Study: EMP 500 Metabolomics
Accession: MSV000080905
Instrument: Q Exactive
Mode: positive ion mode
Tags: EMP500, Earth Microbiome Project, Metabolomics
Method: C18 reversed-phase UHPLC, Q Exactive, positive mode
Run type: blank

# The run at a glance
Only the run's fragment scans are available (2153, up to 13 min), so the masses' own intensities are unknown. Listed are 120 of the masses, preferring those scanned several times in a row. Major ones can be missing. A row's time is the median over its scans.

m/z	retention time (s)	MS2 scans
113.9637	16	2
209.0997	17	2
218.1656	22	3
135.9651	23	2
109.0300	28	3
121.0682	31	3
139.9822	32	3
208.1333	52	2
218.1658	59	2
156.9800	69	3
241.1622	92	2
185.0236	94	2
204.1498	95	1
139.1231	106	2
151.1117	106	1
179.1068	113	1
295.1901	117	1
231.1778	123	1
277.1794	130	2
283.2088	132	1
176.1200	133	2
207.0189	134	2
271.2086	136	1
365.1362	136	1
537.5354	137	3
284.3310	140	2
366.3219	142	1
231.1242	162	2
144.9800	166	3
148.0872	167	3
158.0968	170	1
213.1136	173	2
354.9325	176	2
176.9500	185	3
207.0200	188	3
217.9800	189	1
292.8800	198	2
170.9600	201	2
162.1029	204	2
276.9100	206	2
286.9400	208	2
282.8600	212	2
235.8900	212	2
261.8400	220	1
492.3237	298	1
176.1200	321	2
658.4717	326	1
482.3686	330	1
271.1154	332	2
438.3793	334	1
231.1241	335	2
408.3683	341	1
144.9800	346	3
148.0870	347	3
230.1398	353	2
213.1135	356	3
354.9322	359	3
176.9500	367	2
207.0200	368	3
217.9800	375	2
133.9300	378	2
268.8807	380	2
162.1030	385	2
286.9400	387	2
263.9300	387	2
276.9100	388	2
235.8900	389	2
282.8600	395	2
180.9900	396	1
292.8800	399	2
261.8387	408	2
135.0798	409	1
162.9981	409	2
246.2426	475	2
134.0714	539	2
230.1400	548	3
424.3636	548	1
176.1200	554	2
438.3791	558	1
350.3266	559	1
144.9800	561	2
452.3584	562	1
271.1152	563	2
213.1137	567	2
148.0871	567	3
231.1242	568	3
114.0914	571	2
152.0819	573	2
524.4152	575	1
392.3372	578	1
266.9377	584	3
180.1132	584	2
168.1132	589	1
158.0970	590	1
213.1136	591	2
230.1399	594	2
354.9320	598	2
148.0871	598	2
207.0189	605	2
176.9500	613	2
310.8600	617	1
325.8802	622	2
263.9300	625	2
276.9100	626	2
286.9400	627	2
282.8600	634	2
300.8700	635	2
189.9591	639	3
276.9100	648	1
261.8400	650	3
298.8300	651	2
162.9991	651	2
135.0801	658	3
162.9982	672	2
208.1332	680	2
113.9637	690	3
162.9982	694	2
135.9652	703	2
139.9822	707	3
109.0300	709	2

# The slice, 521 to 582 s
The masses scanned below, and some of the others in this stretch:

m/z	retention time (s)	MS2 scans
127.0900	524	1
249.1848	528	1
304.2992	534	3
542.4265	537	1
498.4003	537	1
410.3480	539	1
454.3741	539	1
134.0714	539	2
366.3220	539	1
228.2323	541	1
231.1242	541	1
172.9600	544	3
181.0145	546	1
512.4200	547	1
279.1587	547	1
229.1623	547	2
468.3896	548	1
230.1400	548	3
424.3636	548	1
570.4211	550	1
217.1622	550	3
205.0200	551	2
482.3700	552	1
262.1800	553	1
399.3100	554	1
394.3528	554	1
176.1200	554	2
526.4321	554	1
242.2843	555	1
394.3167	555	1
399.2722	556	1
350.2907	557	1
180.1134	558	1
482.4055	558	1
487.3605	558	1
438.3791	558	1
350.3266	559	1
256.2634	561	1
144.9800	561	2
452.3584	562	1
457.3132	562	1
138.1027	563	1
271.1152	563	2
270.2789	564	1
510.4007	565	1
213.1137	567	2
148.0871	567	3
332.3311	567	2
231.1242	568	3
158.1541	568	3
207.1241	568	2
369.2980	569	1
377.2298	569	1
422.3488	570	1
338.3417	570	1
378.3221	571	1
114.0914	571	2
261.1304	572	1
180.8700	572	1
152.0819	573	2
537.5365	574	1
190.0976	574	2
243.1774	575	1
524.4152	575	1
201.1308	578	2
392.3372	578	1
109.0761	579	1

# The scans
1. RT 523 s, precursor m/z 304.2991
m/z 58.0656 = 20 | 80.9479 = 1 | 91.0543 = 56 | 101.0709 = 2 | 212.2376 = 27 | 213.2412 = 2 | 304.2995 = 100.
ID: [M]+ of C21H38N: Benzododecinium, CCCCCCCCCCCC[N+](C)(C)Cc1ccccc1, or an isomer much like it. Confidence 0.96. Likely class: Benzene and substituted derivatives.
Fragment ions: m/z 58.0656 C3H8N+ | m/z 91.0543 C7H7+ | m/z 212.2376 C14H30N+ (loss of C7H8) | m/z 304.2995 precursor
Chance of each structure for C21H38N [M]+: Benzododecinium, CCCCCCCCCCCC[N+](C)(C)Cc1ccccc1 (48%) | something else (52%)

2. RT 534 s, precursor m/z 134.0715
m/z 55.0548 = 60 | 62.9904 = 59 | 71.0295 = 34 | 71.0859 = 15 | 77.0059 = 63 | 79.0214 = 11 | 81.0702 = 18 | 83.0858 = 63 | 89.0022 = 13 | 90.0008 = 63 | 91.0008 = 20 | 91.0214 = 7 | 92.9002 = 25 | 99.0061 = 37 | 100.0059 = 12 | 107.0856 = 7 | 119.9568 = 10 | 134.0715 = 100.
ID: Likely formula C6H12OS ([M+H]+, ion C6H13OS+). The selected precursor is its M+1 isotope peak. Confidence 0.79.

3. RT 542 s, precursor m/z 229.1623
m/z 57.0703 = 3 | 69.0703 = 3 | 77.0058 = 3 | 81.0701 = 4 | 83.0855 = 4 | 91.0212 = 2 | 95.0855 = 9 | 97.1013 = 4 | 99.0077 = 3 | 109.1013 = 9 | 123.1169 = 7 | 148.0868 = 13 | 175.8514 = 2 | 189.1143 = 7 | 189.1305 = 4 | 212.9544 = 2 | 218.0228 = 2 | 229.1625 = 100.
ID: Tentative composition C13H25OS+. This spectrum alone may not be enough to confirm it. Confidence 0.70.
Fragment ions: m/z 57.0703 C4H9+ | m/z 69.0703 C5H9+ | m/z 77.0058 C2H5OS+ | m/z 81.0701 C6H9+ | m/z 83.0855 C6H11+ | m/z 91.0212 C3H7OS+ | m/z 95.0855 C7H11+ | m/z 97.1013 C7H13+ | m/z 109.1013 C8H13+ | m/z 123.1169 C9H15+ | m/z 189.1305 C10H21OS+ (loss of C3H4) | m/z 229.1625 precursor

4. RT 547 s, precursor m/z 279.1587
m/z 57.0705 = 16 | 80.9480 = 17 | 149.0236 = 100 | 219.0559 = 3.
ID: Likely formula C16H22O4 ([M+H]+, ion C16H23O4+). Confidence 0.88. Likely class: Benzene and substituted derivatives.
Fragment ions: m/z 57.0705 C4H9+ | m/z 149.0236 C8H5O3+
Chance of each structure for C16H22O4 [M+H]+: O=C1CCC2(CC1)OOC1(O2)C2CC3CC(C2)CC1C3 (36%) | Dibutyl phthalate, CCCCOC(=O)c1ccccc1C(=O)OCCCC (12%) | Diisobutyl phthalate, CC(C)COC(=O)c1ccccc1C(=O)OCC(C)C (3%) | something else (49%)

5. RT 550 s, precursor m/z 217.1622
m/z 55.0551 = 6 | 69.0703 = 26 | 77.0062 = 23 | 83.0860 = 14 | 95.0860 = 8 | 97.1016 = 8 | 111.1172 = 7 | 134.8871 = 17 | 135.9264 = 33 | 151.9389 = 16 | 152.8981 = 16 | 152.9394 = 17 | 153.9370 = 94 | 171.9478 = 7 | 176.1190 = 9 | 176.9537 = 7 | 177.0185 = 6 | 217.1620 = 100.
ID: Tentative composition C12H25OS+. This spectrum alone may not be enough to confirm it.

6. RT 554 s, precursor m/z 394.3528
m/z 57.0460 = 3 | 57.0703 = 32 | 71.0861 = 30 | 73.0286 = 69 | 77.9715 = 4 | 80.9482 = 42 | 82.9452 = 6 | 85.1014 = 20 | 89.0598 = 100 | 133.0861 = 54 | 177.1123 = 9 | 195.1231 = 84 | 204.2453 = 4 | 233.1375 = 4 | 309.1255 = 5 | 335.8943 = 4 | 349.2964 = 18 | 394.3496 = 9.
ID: Likely formula C21H44O5 ([M+NH4]+, ion C21H48NO5+). Confidence 0.84. Likely class: Organooxygen compounds.
Fragment ions: m/z 57.0703 C4H9+ | m/z 71.0861 C5H11+ | m/z 73.0286 C3H5O2+ | m/z 85.1014 C6H13+ | m/z 195.1231 C8H19O5+ | m/z 349.2964 C19H41O5+ (loss of C2H7N) | m/z 394.3496 precursor

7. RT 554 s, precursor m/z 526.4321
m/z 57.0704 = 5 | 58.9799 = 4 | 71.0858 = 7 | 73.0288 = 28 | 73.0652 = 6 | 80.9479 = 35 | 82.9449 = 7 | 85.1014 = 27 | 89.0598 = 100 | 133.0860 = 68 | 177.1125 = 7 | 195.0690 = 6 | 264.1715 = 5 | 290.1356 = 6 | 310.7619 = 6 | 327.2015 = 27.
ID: Tentatively CCCCCCCCCCCCCOCCOCCOCCOCCOCCOCCOCCO or a related isomer (C27H56O8, [M+NH4]+). Confidence 0.52. Likely class: Organooxygen compounds.
Fragment ions: m/z 57.0704 C4H9+ | m/z 71.0858 C5H11+ | m/z 73.0288 C3H5O2+ | m/z 73.0652 C4H9O+ | m/z 85.1014 C6H13+ | m/z 327.2015 C14H31O8+
Chance of each structure for C27H56O8 [M+NH4]+: CCCCCCCCCCCCCOCCOCCOCCOCCOCCOCCOCCO (40%) | CC(C)CCCCCCCCCCOCCOCCOCCOCCOCCOCCOCCO (4%) | something else (56%)

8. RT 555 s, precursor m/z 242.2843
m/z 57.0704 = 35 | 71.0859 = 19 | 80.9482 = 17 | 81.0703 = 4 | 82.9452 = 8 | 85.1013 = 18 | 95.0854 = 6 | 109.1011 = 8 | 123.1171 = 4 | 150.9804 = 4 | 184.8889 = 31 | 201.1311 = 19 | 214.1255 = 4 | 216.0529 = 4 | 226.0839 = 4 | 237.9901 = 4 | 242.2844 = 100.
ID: Composition C16H36N+; not identified further.

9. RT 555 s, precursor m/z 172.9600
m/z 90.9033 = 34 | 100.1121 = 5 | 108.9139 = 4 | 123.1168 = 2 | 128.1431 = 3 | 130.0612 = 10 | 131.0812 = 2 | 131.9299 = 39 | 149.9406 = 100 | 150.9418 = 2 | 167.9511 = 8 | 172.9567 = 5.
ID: Reads as inorganic or metal-containing ion. Confidence 0.80.

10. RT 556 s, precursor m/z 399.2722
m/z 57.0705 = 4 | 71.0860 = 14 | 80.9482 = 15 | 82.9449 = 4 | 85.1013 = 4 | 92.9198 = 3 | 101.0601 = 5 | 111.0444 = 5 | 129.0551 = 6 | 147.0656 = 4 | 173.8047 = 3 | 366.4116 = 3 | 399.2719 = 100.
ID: Likely formula C20H40O6 ([M+Na]+, ion C20H40NaO6+). Confidence 0.90. Likely class: Carboxylic acids and derivatives. This ion alone may not settle the call.
Fragment ions: m/z 57.0705 C4H9+ | m/z 71.0860 C5H11+ | m/z 85.1013 C6H13+ | m/z 101.0601 C5H9O2+ | m/z 111.0444 C6H7O2+ | m/z 129.0551 C6H9O3+ | m/z 147.0656 C6H11O4+ | m/z 399.2719 precursor

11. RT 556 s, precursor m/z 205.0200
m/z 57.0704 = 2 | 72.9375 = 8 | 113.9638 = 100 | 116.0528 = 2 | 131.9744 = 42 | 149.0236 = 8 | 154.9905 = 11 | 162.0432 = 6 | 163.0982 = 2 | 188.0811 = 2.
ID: Reads as inorganic or metal-containing ion. Confidence 0.80.

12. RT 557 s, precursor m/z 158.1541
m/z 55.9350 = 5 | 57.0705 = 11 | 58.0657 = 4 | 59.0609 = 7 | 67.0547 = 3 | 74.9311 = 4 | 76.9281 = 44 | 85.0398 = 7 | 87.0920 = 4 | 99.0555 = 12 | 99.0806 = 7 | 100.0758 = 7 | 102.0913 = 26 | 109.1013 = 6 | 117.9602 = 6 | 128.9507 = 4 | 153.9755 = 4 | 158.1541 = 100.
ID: Tentative composition C9H20NO+.

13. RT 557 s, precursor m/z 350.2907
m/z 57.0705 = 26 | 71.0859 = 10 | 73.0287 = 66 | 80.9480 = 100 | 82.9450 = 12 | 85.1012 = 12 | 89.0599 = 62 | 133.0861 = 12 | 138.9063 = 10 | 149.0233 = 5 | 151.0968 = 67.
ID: Likely formula C18H36O5 ([M+NH4]+, ion C18H40NO5+). Confidence 0.83. Likely class: Carboxylic acids and derivatives.
Fragment ions: m/z 57.0705 C4H9+ | m/z 71.0859 C5H11+ | m/z 73.0287 C3H5O2+ | m/z 85.1012 C6H13+ | m/z 151.0968 C6H15O4+
Chance of each structure for C18H36O5 [M+NH4]+: CCCCCCCCCCCOCCOCCOCCOC=O (in silico) (19%) | something else (81%)

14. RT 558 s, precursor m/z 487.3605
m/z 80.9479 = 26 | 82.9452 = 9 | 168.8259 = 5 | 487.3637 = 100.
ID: Tentative composition C25H52NaO7+. This ion alone may not settle the call.

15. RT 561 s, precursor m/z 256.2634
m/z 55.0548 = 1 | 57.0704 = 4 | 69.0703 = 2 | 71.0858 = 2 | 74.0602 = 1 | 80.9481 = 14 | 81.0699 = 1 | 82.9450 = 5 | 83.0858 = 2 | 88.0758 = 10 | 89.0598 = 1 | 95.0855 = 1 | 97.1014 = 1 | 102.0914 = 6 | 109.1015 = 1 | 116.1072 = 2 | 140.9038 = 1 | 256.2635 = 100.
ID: [M+H]+ of C16H33NO; probably Palmitamide, CCCCCCCCCCCCCCCC(N)=O or a near isomer. Confidence 0.84. Likely class: Fatty Acyls.
Fragment ions: m/z 55.0548 C4H7+ | m/z 57.0704 C4H9+ | m/z 69.0703 C5H9+ | m/z 71.0858 C5H11+ | m/z 74.0602 C3H8NO+ | m/z 81.0699 C6H9+ | m/z 83.0858 C6H11+ | m/z 88.0758 C4H10NO+ | m/z 95.0855 C7H11+ | m/z 97.1014 C7H13+ | m/z 102.0914 C5H12NO+ | m/z 109.1015 C8H13+ | m/z 116.1072 C6H14NO+ | m/z 256.2635 precursor

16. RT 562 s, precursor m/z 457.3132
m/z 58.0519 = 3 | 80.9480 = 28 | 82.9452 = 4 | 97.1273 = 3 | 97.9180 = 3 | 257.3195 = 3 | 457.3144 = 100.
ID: Tentative composition C23H46NaO7+. This ion alone may not settle the call.

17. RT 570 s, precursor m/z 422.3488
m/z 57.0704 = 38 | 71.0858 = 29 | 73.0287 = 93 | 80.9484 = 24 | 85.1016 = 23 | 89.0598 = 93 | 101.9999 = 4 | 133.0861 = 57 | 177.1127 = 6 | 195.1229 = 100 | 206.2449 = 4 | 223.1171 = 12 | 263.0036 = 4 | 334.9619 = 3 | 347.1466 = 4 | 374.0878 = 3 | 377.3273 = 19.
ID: Likely formula C22H44O6 ([M+NH4]+, ion C22H48NO6+). Confidence 0.93. Likely class: Carboxylic acids and derivatives.
Fragment ions: m/z 57.0704 C4H9+ | m/z 71.0858 C5H11+ | m/z 73.0287 C3H5O2+ | m/z 85.1016 C6H13+ | m/z 195.1229 C8H19O5+ | m/z 223.1171 C9H19O6+ | m/z 377.3273 C21H45O5+ (loss of CH3NO)
Chance of each structure for C22H44O6 [M+NH4]+: CCCCCCCCCCCCCOCCOCCOCCOCCOC=O (in silico) (20%) | something else (80%)

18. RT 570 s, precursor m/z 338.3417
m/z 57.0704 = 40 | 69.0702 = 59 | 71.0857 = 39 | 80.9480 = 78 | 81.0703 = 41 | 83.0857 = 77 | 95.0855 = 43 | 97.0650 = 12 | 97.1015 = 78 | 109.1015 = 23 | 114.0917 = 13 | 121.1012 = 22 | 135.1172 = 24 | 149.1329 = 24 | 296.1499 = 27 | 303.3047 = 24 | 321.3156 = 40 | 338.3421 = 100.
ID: Composition C22H44NO+; not identified further. Confidence 1.00.
Fragment ions: m/z 57.0704 C4H9+ | m/z 69.0702 C5H9+ | m/z 71.0857 C5H11+ | m/z 81.0703 C6H9+ | m/z 83.0857 C6H11+ | m/z 95.0855 C7H11+ | m/z 97.0650 C6H9O+ | m/z 97.1015 C7H13+ | m/z 109.1015 C8H13+ | m/z 114.0917 C6H12NO+ | m/z 121.1012 C9H13+ | m/z 135.1172 C10H15+ | m/z 149.1329 C11H17+ | m/z 303.3047 C22H39+ (loss of H2O + NH3) | m/z 321.3156 C22H41O+ (loss of NH3) | m/z 338.3421 precursor

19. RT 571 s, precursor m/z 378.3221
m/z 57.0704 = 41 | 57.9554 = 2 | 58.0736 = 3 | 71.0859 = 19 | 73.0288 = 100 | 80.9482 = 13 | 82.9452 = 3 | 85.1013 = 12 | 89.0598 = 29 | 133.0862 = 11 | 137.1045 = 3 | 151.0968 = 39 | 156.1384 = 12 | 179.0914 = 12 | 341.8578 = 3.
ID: Likely formula C20H40O5 ([M+NH4]+, ion C20H44NO5+). Confidence 0.96.
Fragment ions: m/z 57.0704 C4H9+ | m/z 71.0859 C5H11+ | m/z 73.0288 C3H5O2+ | m/z 85.1013 C6H13+ | m/z 151.0968 C6H15O4+ | m/z 156.1384 C9H18NO+ | m/z 179.0914 C7H15O5+
Chance of each structure for C20H40O5 [M+NH4]+: CCCCCCCCCCCCCOCCOCCOCCOC=O (in silico) (17%) | something else (83%)

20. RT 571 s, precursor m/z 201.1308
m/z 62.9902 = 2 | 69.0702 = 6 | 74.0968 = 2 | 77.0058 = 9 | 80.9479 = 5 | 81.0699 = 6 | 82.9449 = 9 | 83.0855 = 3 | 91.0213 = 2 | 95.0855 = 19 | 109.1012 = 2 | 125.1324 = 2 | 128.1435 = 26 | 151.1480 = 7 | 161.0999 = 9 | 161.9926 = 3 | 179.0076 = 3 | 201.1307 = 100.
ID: Composition C11H21OS+; not identified further. Confidence 0.99.
Fragment ions: m/z 62.9902 CH3OS+ | m/z 69.0702 C5H9+ | m/z 77.0058 C2H5OS+ | m/z 81.0699 C6H9+ | m/z 83.0855 C6H11+ | m/z 91.0213 C3H7OS+ | m/z 95.0855 C7H11+ | m/z 109.1012 C8H13+ (loss of C3H8OS) | m/z 125.1324 C9H17+ (loss of C2H4OS) | m/z 151.1480 C11H19+ (loss of H2OS) | m/z 161.0999 C8H17OS+ (loss of C3H4) | m/z 201.1307 precursor

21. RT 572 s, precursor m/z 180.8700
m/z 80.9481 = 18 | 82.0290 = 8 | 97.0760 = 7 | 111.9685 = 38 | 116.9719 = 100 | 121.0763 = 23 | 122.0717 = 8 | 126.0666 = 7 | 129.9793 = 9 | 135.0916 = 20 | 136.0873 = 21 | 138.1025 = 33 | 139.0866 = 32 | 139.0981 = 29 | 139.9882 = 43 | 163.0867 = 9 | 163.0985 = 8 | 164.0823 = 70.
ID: Unknown.

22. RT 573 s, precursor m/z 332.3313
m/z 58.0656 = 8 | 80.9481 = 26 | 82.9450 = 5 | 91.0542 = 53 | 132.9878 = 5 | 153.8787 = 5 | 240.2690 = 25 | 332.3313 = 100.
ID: [M]+ of C23H42N: Benzyl-dimethyl-tetradecylammonium, CCCCCCCCCCCCCC[N+](C)(C)Cc1ccccc1, or an isomer much like it. Confidence 0.98. Likely class: Benzene and substituted derivatives.
Fragment ions: m/z 58.0656 C3H8N+ | m/z 91.0542 C7H7+ | m/z 240.2690 C16H34N+ (loss of C7H8) | m/z 332.3313 precursor
Chance of each structure for C23H42N [M]+: Benzyl-dimethyl-tetradecylammonium, CCCCCCCCCCCCCC[N+](C)(C)Cc1ccccc1 (49%) | something else (51%)

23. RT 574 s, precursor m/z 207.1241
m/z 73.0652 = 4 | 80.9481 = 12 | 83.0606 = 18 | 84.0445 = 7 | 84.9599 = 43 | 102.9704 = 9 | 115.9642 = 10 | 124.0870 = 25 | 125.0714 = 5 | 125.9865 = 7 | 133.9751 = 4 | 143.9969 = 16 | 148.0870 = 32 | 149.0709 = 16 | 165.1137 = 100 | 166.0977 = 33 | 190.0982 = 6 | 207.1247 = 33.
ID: Composition C10H15N4O+; not identified further. Confidence 0.96.
Fragment ions: m/z 73.0652 C4H9O+ | m/z 83.0606 C4H7N2+ | m/z 84.0445 C4H6NO+ | m/z 124.0870 C6H10N3+ (loss of C4H5NO) | m/z 125.0714 C6H9N2O+ (loss of C4H6N2) | m/z 148.0870 C8H10N3+ (loss of C2H5NO) | m/z 149.0709 C8H9N2O+ (loss of C2H6N2) | m/z 165.1137 C8H13N4+ (loss of C2H2O) | m/z 166.0977 C8H12N3O+ (loss of C2H3N) | m/z 190.0982 C10H12N3O+ (loss of NH3) | m/z 207.1247 precursor

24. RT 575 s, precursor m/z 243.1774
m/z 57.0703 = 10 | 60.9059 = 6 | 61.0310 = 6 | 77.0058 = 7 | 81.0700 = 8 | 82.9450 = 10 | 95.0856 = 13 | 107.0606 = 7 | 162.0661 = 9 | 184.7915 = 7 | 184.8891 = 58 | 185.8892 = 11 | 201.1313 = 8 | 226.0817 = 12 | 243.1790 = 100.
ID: Neutral losses: C3H6 to 201.1313. Low-mass fragments fit 95.0856 C7H11+, 81.0700 C6H9+, 57.0703 C4H9+.

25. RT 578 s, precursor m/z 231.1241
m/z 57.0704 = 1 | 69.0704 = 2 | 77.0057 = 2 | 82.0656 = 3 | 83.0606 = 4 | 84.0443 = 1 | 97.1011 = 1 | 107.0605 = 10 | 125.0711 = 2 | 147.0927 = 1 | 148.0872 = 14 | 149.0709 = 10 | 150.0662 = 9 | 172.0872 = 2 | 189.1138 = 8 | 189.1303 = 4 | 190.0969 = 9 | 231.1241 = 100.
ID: Composition C12H15N4O+; not identified further. Confidence 1.00.
Fragment ions: m/z 57.0704 C4H9+ | m/z 69.0704 C5H9+ | m/z 82.0656 C5H8N+ | m/z 83.0606 C4H7N2+ | m/z 84.0443 C4H6NO+ | m/z 107.0605 C6H7N2+ | m/z 125.0711 C6H9N2O+ | m/z 147.0927 C9H11N2+ (loss of C3H4N2O) | m/z 148.0872 C8H10N3+ (loss of C4H5NO) | m/z 149.0709 C8H9N2O+ (loss of C4H6N2) | m/z 150.0662 C7H8N3O+ (loss of C5H7N) | m/z 172.0872 C10H10N3+ (loss of C2H5NO) | m/z 189.1138 C10H13N4+ (loss of C2H2O) | m/z 190.0969 C10H12N3O+ (loss of C2H3N) | m/z 231.1241 precursor

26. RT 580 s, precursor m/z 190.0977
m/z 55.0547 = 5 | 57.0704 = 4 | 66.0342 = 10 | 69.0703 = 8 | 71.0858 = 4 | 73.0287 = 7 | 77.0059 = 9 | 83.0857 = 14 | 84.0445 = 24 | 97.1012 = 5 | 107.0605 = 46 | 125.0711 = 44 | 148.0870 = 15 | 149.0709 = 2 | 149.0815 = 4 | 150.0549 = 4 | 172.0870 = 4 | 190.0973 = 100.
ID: Composition C10H12N3O+; not identified further. Confidence 1.00.
Fragment ions: m/z 55.0547 C4H7+ | m/z 57.0704 C4H9+ | m/z 66.0342 C4H4N+ | m/z 69.0703 C5H9+ | m/z 84.0445 C4H6NO+ | m/z 107.0605 C6H7N2+ (loss of C4H5NO) | m/z 125.0711 C6H9N2O+ (loss of C4H3N) | m/z 148.0870 C8H10N3+ (loss of C2H2O) | m/z 149.0709 C8H9N2O+ (loss of C2H3N) | m/z 172.0870 C10H10N3+ (loss of H2O) | m/z 190.0973 precursor

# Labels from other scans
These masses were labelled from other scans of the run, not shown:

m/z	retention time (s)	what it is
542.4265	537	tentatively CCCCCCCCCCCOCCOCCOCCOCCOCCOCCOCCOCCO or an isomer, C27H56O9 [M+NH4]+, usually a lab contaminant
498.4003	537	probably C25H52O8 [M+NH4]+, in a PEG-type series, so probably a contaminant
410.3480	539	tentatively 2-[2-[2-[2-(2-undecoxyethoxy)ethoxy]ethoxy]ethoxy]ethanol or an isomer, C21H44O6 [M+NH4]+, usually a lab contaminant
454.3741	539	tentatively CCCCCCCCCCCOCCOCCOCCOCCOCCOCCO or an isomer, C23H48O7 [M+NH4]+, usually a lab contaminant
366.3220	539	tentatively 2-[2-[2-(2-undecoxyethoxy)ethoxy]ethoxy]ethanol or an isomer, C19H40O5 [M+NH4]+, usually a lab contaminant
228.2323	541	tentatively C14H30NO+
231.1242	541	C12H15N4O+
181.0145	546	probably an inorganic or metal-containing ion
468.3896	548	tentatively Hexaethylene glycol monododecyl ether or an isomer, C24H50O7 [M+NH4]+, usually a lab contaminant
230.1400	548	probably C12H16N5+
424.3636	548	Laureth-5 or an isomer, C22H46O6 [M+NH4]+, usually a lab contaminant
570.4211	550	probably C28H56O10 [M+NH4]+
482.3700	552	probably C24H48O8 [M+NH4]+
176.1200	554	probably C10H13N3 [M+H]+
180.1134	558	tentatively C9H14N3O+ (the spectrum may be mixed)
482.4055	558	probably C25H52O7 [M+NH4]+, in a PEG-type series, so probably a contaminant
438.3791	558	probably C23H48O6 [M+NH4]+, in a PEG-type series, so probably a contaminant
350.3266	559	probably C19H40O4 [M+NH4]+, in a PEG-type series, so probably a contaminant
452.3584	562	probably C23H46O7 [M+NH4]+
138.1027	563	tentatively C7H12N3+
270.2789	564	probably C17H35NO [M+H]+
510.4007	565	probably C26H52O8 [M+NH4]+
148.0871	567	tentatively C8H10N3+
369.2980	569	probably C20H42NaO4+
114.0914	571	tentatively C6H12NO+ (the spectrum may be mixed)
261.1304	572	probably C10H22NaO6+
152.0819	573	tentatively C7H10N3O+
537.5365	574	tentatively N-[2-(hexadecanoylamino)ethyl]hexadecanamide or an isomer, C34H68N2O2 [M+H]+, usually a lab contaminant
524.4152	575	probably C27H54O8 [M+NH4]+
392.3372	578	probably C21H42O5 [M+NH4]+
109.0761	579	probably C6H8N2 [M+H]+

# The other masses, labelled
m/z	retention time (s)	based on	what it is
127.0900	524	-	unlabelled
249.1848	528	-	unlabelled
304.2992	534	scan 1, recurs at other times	Benzododecinium or an isomer, C21H38N [M]+, usually a lab contaminant (perhaps background, or a peak's tail)
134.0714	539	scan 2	perhaps an isotope peak of C6H13OS+
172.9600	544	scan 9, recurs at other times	probably an inorganic or metal-containing ion (perhaps background, or a peak's tail)
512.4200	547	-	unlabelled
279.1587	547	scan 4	probably C16H22O4 [M+H]+
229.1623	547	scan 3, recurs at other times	tentatively C13H25OS+ (perhaps background, or a peak's tail)
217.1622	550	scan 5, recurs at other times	tentatively C12H25OS+ (perhaps background, or a peak's tail)
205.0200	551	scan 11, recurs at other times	probably an inorganic or metal-containing ion (perhaps background, or a peak's tail)
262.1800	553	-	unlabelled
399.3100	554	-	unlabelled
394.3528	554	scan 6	probably C21H44O5 [M+NH4]+, in a PEG-type series, so probably a contaminant
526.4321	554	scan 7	tentatively CCCCCCCCCCCCCOCCOCCOCCOCCOCCOCCOCCO or an isomer, C27H56O8 [M+NH4]+, usually a lab contaminant
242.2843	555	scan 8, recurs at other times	probably C16H36N+ (perhaps background, or a peak's tail)
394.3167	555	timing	probably [M+NH4]+ of the molecule that gives 399.2722 (C20H40O6)
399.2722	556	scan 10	probably C20H40O6 [M+Na]+
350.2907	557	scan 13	probably C18H36O5 [M+NH4]+
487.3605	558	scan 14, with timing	probably [M+Na]+ of the molecule that gives 482.4055 (C25H52O7), in a PEG-type series, so probably a contaminant
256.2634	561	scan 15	likely Palmitamide or an isomer, C16H33NO [M+H]+, usually a lab contaminant
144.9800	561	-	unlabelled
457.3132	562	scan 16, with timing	probably [M+Na]+ of the molecule that gives 452.3584 (C23H46O7)
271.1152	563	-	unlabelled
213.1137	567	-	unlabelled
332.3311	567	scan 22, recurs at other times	Benzyl-dimethyl-tetradecylammonium or an isomer, C23H42N [M]+, usually a lab contaminant (perhaps background, or a peak's tail)
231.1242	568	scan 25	C12H15N4O+
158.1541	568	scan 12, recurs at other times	tentatively C9H20NO+ (perhaps background, or a peak's tail)
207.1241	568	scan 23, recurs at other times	C10H15N4O+ (perhaps background, or a peak's tail)
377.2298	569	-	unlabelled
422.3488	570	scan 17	probably C22H44O6 [M+NH4]+
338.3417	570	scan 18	C22H44NO+
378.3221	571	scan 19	probably C20H40O5 [M+NH4]+
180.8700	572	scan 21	unlabelled
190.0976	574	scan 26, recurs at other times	C10H12N3O+ (perhaps background, or a peak's tail)
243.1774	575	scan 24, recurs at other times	unlabelled (perhaps background, or a peak's tail)
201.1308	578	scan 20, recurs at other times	C11H21OS+ (perhaps background, or a peak's tail)

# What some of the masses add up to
- At 556 s, 2 masses probably come from one molecule, C20H40O6: 399.2722 [M+Na]+ and 394.3167 [M+NH4]+.
- At 558 s, 2 masses probably come from one molecule, C25H52O7, in a PEG-type series, so probably a contaminant: 482.4055 [M+NH4]+ and 487.3605 [M+Na]+.
- At 562 s, 2 masses probably come from one molecule, C23H46O7: 452.3584 [M+NH4]+ and 457.3132 [M+Na]+.